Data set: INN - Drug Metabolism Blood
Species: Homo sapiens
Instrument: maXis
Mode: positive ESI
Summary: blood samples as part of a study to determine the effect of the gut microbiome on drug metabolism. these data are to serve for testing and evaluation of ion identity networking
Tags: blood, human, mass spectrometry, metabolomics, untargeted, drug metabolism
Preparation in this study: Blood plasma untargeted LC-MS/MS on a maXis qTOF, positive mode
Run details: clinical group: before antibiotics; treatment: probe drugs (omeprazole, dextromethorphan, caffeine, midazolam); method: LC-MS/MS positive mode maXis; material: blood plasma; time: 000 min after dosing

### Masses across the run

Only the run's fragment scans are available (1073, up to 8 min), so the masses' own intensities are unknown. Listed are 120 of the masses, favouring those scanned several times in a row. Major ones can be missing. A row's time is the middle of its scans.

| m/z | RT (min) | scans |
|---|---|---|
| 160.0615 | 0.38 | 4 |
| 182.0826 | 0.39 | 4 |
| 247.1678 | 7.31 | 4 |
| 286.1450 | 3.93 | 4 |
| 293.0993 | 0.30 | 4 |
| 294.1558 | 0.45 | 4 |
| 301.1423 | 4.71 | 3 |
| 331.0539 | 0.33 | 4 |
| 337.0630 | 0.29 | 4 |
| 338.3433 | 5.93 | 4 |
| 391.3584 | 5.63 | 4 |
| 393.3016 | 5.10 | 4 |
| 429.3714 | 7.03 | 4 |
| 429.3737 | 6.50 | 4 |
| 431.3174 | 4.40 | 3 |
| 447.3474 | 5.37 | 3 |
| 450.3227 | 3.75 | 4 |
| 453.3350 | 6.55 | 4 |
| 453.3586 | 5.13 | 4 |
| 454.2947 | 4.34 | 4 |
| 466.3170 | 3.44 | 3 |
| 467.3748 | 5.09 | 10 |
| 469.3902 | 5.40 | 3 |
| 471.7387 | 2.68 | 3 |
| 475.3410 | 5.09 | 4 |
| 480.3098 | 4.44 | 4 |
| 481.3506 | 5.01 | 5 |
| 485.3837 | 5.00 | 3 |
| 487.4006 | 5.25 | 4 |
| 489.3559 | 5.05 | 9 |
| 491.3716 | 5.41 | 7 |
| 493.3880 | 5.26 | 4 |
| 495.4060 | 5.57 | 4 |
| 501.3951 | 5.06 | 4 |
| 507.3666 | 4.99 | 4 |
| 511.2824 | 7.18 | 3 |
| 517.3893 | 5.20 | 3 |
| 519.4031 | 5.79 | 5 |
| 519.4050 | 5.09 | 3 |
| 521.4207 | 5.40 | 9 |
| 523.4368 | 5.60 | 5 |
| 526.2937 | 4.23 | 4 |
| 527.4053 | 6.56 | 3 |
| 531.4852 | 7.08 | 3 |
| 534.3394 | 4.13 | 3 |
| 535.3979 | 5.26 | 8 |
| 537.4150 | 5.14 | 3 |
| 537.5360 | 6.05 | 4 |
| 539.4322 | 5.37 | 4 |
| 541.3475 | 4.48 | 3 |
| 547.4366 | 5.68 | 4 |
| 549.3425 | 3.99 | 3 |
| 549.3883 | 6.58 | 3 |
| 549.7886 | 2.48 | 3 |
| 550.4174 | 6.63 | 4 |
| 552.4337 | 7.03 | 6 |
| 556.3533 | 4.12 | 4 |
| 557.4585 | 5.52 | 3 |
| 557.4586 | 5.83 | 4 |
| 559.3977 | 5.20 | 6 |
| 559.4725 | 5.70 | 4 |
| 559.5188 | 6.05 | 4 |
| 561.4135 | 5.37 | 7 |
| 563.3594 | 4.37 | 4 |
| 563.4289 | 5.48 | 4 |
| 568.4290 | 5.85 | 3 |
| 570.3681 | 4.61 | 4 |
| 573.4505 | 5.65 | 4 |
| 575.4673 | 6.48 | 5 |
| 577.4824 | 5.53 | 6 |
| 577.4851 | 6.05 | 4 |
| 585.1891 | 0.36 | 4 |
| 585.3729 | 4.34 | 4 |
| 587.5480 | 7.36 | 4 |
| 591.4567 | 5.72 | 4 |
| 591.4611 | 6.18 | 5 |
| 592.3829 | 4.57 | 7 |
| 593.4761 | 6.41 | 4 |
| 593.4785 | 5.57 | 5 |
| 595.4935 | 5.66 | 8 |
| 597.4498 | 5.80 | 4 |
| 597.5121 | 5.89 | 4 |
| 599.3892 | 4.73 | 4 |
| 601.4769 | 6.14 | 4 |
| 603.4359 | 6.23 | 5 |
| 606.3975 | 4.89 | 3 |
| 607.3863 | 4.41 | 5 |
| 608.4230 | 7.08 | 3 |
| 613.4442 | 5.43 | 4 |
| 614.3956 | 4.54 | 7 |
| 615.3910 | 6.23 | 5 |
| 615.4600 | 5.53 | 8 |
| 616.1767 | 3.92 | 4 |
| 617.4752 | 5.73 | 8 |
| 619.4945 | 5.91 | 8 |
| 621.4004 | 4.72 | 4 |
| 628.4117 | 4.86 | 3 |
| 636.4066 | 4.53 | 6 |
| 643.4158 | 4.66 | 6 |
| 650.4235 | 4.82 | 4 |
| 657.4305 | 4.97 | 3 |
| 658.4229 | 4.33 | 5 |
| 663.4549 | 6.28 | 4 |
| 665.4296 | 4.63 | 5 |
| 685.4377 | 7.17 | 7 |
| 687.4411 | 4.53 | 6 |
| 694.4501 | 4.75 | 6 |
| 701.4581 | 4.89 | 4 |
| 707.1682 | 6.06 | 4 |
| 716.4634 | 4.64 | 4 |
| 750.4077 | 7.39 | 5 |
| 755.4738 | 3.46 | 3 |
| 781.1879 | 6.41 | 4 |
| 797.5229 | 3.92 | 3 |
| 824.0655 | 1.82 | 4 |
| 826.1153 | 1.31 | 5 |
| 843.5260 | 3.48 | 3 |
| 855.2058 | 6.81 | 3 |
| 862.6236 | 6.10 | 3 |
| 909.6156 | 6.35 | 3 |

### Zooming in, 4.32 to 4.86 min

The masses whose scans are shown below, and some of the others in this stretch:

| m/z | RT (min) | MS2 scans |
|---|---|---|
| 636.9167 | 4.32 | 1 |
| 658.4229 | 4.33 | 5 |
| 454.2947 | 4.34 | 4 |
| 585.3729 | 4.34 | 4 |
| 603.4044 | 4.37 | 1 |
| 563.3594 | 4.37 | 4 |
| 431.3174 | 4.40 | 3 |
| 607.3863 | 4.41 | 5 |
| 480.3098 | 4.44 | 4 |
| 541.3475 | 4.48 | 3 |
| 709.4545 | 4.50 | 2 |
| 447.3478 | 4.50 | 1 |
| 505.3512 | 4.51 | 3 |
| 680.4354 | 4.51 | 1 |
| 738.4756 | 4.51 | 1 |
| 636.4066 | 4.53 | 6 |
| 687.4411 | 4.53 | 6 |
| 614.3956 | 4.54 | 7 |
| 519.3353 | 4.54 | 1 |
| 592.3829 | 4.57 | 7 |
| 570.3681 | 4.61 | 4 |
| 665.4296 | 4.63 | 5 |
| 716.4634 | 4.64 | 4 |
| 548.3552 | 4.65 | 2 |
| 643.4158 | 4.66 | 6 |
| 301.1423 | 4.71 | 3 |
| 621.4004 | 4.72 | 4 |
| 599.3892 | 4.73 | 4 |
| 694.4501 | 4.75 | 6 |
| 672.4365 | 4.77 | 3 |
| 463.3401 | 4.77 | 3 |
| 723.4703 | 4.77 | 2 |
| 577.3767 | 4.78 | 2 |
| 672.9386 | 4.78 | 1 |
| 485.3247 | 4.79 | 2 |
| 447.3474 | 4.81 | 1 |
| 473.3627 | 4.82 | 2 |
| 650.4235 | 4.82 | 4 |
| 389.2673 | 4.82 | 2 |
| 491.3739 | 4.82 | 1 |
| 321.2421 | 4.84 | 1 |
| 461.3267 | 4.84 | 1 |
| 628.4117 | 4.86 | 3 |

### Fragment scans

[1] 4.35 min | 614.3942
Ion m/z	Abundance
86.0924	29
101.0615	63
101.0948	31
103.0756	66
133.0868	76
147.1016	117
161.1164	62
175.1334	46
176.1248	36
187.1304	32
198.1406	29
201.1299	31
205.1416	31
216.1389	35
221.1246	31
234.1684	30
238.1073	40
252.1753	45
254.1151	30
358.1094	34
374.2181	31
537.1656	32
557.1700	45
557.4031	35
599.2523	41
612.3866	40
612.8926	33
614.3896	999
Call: Small ions: 101.0615 C5H9O2+.

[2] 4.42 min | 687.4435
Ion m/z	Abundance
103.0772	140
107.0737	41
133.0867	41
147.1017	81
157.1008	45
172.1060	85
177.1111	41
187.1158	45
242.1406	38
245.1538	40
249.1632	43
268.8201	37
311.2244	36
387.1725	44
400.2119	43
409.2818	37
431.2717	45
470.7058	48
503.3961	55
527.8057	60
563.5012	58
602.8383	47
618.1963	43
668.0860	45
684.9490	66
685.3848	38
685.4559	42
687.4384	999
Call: Small ions: 103.0772 C5H11O2+.

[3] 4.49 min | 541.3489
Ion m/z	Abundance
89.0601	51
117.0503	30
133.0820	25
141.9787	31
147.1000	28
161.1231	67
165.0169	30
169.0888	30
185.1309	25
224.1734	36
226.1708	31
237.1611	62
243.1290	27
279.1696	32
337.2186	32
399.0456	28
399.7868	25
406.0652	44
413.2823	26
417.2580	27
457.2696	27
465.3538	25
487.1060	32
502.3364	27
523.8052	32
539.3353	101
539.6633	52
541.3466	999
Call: Small ions: 89.0601 C4H9O2+. Possible markers: 89.0601 (polyethylene glycol unit).

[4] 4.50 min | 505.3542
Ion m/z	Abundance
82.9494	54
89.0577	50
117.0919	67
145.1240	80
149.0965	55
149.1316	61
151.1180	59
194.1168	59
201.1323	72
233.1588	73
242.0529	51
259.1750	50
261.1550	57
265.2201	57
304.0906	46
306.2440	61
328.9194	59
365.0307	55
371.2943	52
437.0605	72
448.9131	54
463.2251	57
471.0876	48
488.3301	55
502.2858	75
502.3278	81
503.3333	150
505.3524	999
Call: Ion formula probably C28H50NaO6+. This scan alone may not settle the call.

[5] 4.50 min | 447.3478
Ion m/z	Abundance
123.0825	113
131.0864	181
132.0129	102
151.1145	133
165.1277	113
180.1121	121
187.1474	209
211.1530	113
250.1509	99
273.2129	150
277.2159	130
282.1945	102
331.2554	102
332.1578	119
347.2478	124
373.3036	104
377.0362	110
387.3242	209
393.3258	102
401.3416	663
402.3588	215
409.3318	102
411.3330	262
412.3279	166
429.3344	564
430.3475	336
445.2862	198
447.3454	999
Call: Composition C28H47O4+; not identified further.

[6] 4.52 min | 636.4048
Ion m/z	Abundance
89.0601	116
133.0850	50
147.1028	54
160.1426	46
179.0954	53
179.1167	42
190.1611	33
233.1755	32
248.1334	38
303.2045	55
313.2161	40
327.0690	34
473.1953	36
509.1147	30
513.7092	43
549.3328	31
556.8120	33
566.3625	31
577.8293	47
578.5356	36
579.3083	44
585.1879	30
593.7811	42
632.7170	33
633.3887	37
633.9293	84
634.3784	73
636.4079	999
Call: Small ions: 160.1426 C7H18N3O+, 89.0601 C4H9O2+. Possible markers: 89.0601 (polyethylene glycol unit).

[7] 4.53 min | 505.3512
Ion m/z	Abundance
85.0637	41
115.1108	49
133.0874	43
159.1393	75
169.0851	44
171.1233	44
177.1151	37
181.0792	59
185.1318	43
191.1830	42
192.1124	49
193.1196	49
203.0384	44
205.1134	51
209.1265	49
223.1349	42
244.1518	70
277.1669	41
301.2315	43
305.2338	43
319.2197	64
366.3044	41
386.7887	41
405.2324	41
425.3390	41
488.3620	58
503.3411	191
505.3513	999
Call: Ion formula probably C28H50NaO6+. This scan alone may not settle the call.

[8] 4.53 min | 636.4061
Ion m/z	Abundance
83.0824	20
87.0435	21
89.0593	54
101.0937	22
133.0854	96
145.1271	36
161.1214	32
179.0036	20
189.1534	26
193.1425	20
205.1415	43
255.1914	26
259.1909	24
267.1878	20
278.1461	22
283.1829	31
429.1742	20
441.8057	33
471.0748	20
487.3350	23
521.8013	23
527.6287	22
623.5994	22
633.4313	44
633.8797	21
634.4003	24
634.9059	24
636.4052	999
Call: Small ions: 89.0593 C4H9O2+, 87.0435 C4H7O2+. Possible markers: 89.0593 (polyethylene glycol unit).

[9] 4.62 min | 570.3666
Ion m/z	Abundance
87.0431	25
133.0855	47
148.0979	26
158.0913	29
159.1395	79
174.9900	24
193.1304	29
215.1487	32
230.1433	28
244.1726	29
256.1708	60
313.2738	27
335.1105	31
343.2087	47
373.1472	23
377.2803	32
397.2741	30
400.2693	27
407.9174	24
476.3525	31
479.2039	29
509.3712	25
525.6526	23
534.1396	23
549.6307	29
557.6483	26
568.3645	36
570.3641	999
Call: Small ions: 159.1395 C9H19O2+, 87.0431 C4H7O2+.

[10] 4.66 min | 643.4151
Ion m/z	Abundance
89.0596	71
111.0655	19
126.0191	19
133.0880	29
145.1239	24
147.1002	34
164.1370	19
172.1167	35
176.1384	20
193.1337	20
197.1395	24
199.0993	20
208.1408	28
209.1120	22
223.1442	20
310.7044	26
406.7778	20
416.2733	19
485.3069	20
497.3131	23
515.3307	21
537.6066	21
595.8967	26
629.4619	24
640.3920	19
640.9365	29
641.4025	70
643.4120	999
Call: Small ions: 145.1239 C8H17O2+, 89.0596 C4H9O2+. Possible markers: 89.0596 (polyethylene glycol unit).

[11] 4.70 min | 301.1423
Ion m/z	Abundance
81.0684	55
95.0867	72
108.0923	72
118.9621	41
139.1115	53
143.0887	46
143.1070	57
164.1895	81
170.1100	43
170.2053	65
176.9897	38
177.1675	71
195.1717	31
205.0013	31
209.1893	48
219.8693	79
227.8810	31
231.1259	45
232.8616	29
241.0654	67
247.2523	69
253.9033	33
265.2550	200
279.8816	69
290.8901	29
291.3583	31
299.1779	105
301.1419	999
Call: Ion formula probably C16H22NaO4+. This scan alone may not settle the call.

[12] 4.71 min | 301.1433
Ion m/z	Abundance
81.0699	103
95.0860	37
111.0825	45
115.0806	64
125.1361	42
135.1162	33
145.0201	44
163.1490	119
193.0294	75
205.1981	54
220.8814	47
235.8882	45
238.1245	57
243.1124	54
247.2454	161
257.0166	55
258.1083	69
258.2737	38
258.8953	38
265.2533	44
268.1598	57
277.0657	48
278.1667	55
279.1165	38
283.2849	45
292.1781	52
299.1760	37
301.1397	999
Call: Ion formula probably C16H22NaO4+. This scan alone may not settle the call.

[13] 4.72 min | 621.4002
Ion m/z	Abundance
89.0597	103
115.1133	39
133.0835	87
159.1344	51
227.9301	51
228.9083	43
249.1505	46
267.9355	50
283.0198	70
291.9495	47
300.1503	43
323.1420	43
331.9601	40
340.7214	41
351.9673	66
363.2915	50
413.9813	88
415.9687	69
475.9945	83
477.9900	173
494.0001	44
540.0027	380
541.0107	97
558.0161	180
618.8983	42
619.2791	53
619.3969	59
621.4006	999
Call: Ion formula probably C35H57O9+. Another ion of the same compound would help confirm this.

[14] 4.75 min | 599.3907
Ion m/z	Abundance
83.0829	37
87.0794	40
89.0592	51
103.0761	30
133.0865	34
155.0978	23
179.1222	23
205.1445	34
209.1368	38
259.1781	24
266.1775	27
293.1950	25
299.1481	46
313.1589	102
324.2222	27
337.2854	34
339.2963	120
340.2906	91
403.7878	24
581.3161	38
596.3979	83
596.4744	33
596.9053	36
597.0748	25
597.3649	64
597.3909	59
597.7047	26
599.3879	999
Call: Small ions: 89.0592 C4H9O2+. Possible markers: 89.0592 (polyethylene glycol unit).

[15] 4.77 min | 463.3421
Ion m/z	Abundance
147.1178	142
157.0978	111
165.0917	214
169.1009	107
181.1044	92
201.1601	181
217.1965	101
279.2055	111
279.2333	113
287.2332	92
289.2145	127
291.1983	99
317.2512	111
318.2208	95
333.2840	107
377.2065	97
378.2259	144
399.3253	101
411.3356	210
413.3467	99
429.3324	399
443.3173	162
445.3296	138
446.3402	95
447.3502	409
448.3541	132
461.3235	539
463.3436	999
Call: Ion formula probably C28H47O5+. This scan alone may not settle the call.

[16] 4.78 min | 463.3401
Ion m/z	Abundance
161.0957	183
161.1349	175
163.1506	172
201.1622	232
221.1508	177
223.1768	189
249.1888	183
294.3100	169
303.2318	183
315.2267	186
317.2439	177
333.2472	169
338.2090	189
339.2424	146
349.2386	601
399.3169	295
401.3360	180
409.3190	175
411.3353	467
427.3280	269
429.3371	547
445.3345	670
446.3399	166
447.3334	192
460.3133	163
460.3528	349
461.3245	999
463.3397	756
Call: Ion formula probably C28H47O5+. This scan alone may not settle the call.

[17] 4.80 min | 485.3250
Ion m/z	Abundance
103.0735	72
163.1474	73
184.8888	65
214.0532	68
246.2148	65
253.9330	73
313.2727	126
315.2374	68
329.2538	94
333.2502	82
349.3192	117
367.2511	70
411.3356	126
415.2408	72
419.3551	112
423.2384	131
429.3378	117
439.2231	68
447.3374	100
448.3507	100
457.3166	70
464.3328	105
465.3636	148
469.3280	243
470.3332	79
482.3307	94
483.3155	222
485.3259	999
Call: Ion formula probably C28H46NaO5+. Another ion of the same compound would help confirm this.

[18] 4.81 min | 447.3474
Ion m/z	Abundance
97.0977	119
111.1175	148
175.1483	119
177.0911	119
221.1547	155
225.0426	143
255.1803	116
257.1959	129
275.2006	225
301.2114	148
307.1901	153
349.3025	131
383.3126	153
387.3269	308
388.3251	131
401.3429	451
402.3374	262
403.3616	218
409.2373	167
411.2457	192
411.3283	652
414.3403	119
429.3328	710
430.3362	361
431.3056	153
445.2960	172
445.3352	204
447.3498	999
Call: Composition C28H47O4+; not identified further.

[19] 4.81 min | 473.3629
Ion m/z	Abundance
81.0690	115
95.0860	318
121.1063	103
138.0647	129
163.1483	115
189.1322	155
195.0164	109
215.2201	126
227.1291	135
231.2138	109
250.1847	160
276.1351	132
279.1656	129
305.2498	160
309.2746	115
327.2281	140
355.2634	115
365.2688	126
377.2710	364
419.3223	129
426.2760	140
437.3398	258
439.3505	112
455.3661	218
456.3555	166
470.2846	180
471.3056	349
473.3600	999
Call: Ion formula probably C30H49O4+.

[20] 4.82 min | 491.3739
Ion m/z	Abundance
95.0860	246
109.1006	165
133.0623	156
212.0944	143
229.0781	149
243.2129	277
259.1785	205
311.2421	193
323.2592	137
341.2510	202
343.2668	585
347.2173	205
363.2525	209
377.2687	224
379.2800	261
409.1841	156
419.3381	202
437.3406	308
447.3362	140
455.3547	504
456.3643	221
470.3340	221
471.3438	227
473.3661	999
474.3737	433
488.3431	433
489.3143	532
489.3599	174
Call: Ion formula probably C30H51O5+.

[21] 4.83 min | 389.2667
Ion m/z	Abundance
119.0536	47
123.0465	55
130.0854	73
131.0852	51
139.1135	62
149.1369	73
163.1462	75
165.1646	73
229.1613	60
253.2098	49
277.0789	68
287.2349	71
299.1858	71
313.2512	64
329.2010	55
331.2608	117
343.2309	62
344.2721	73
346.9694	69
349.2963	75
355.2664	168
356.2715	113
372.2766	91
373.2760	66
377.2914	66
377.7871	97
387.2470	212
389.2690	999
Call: Ion formula probably C22H38NaO4+. Another ion of the same compound would help confirm this.

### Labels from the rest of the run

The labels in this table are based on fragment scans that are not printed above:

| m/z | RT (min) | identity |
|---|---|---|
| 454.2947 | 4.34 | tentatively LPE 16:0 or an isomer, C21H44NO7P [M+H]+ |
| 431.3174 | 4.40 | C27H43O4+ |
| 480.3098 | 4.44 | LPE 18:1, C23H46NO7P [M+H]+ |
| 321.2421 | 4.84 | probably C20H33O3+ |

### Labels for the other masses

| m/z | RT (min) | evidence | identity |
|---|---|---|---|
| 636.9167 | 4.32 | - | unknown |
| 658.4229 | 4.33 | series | likely an ethoxylated polymer, in a series 44.026 Da apart in neutral mass |
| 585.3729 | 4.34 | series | likely an ethoxylated polymer, in a series 44.026 Da apart in neutral mass |
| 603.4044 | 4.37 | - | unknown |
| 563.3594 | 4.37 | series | likely an ethoxylated polymer, in a series 44.026 Da apart in neutral mass |
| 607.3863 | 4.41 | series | likely an ethoxylated polymer, in a series 44.026 Da apart in neutral mass |
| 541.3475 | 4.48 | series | likely an ethoxylated polymer, in a series 44.026 Da apart in neutral mass |
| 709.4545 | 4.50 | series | likely an ethoxylated polymer, in a series 44.026 Da apart in neutral mass |
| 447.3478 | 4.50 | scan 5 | probably C28H47O4+ |
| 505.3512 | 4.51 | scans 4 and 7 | tentatively C28H50NaO6+ |
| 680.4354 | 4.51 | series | likely an ethoxylated polymer, in a series 44.026 Da apart in neutral mass |
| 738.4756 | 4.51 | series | likely an ethoxylated polymer, in a series 44.026 Da apart in neutral mass |
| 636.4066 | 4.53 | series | likely an ethoxylated polymer, in a series 44.026 Da apart in neutral mass |
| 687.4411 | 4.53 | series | likely an ethoxylated polymer, in a series 44.026 Da apart in neutral mass |
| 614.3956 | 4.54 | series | likely an ethoxylated polymer, in a series 44.026 Da apart in neutral mass |
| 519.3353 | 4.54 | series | likely an ethoxylated polymer, in a series 44.026 Da apart in neutral mass |
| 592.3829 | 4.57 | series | likely an ethoxylated polymer, in a series 44.026 Da apart in neutral mass |
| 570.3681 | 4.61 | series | likely an ethoxylated polymer, in a series 44.026 Da apart in neutral mass |
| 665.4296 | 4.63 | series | likely an ethoxylated polymer, in a series 44.026 Da apart in neutral mass |
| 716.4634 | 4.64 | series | likely an ethoxylated polymer, in a series 44.026 Da apart in neutral mass |
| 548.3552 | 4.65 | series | likely an ethoxylated polymer, in a series 44.026 Da apart in neutral mass |
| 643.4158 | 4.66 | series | likely an ethoxylated polymer, in a series 44.026 Da apart in neutral mass |
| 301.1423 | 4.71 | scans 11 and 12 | tentatively C16H22NaO4+ |
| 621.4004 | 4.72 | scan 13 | tentatively C35H57O9+, in a PEG-type series, so probably a contaminant |
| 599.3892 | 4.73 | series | likely an ethoxylated polymer, in a series 44.026 Da apart in neutral mass |
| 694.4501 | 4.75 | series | likely an ethoxylated polymer, in a series 44.026 Da apart in neutral mass |
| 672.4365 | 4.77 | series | likely an ethoxylated polymer, in a series 44.026 Da apart in neutral mass |
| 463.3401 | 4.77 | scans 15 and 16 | tentatively C28H47O5+ |
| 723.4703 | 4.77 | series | likely an ethoxylated polymer, in a series 44.026 Da apart in neutral mass |
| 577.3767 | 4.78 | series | likely an ethoxylated polymer, in a series 44.026 Da apart in neutral mass |
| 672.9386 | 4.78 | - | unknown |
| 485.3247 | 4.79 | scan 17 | tentatively C28H46NaO5+ |
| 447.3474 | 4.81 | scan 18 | probably C28H47O4+ |
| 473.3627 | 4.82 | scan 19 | tentatively C30H49O4+ |
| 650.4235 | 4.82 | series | likely an ethoxylated polymer, in a series 44.026 Da apart in neutral mass |
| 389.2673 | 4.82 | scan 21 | tentatively C22H38NaO4+ |
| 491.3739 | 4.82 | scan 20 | tentatively C30H51O5+ |
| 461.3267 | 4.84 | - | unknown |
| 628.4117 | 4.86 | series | likely an ethoxylated polymer, in a series 44.026 Da apart in neutral mass |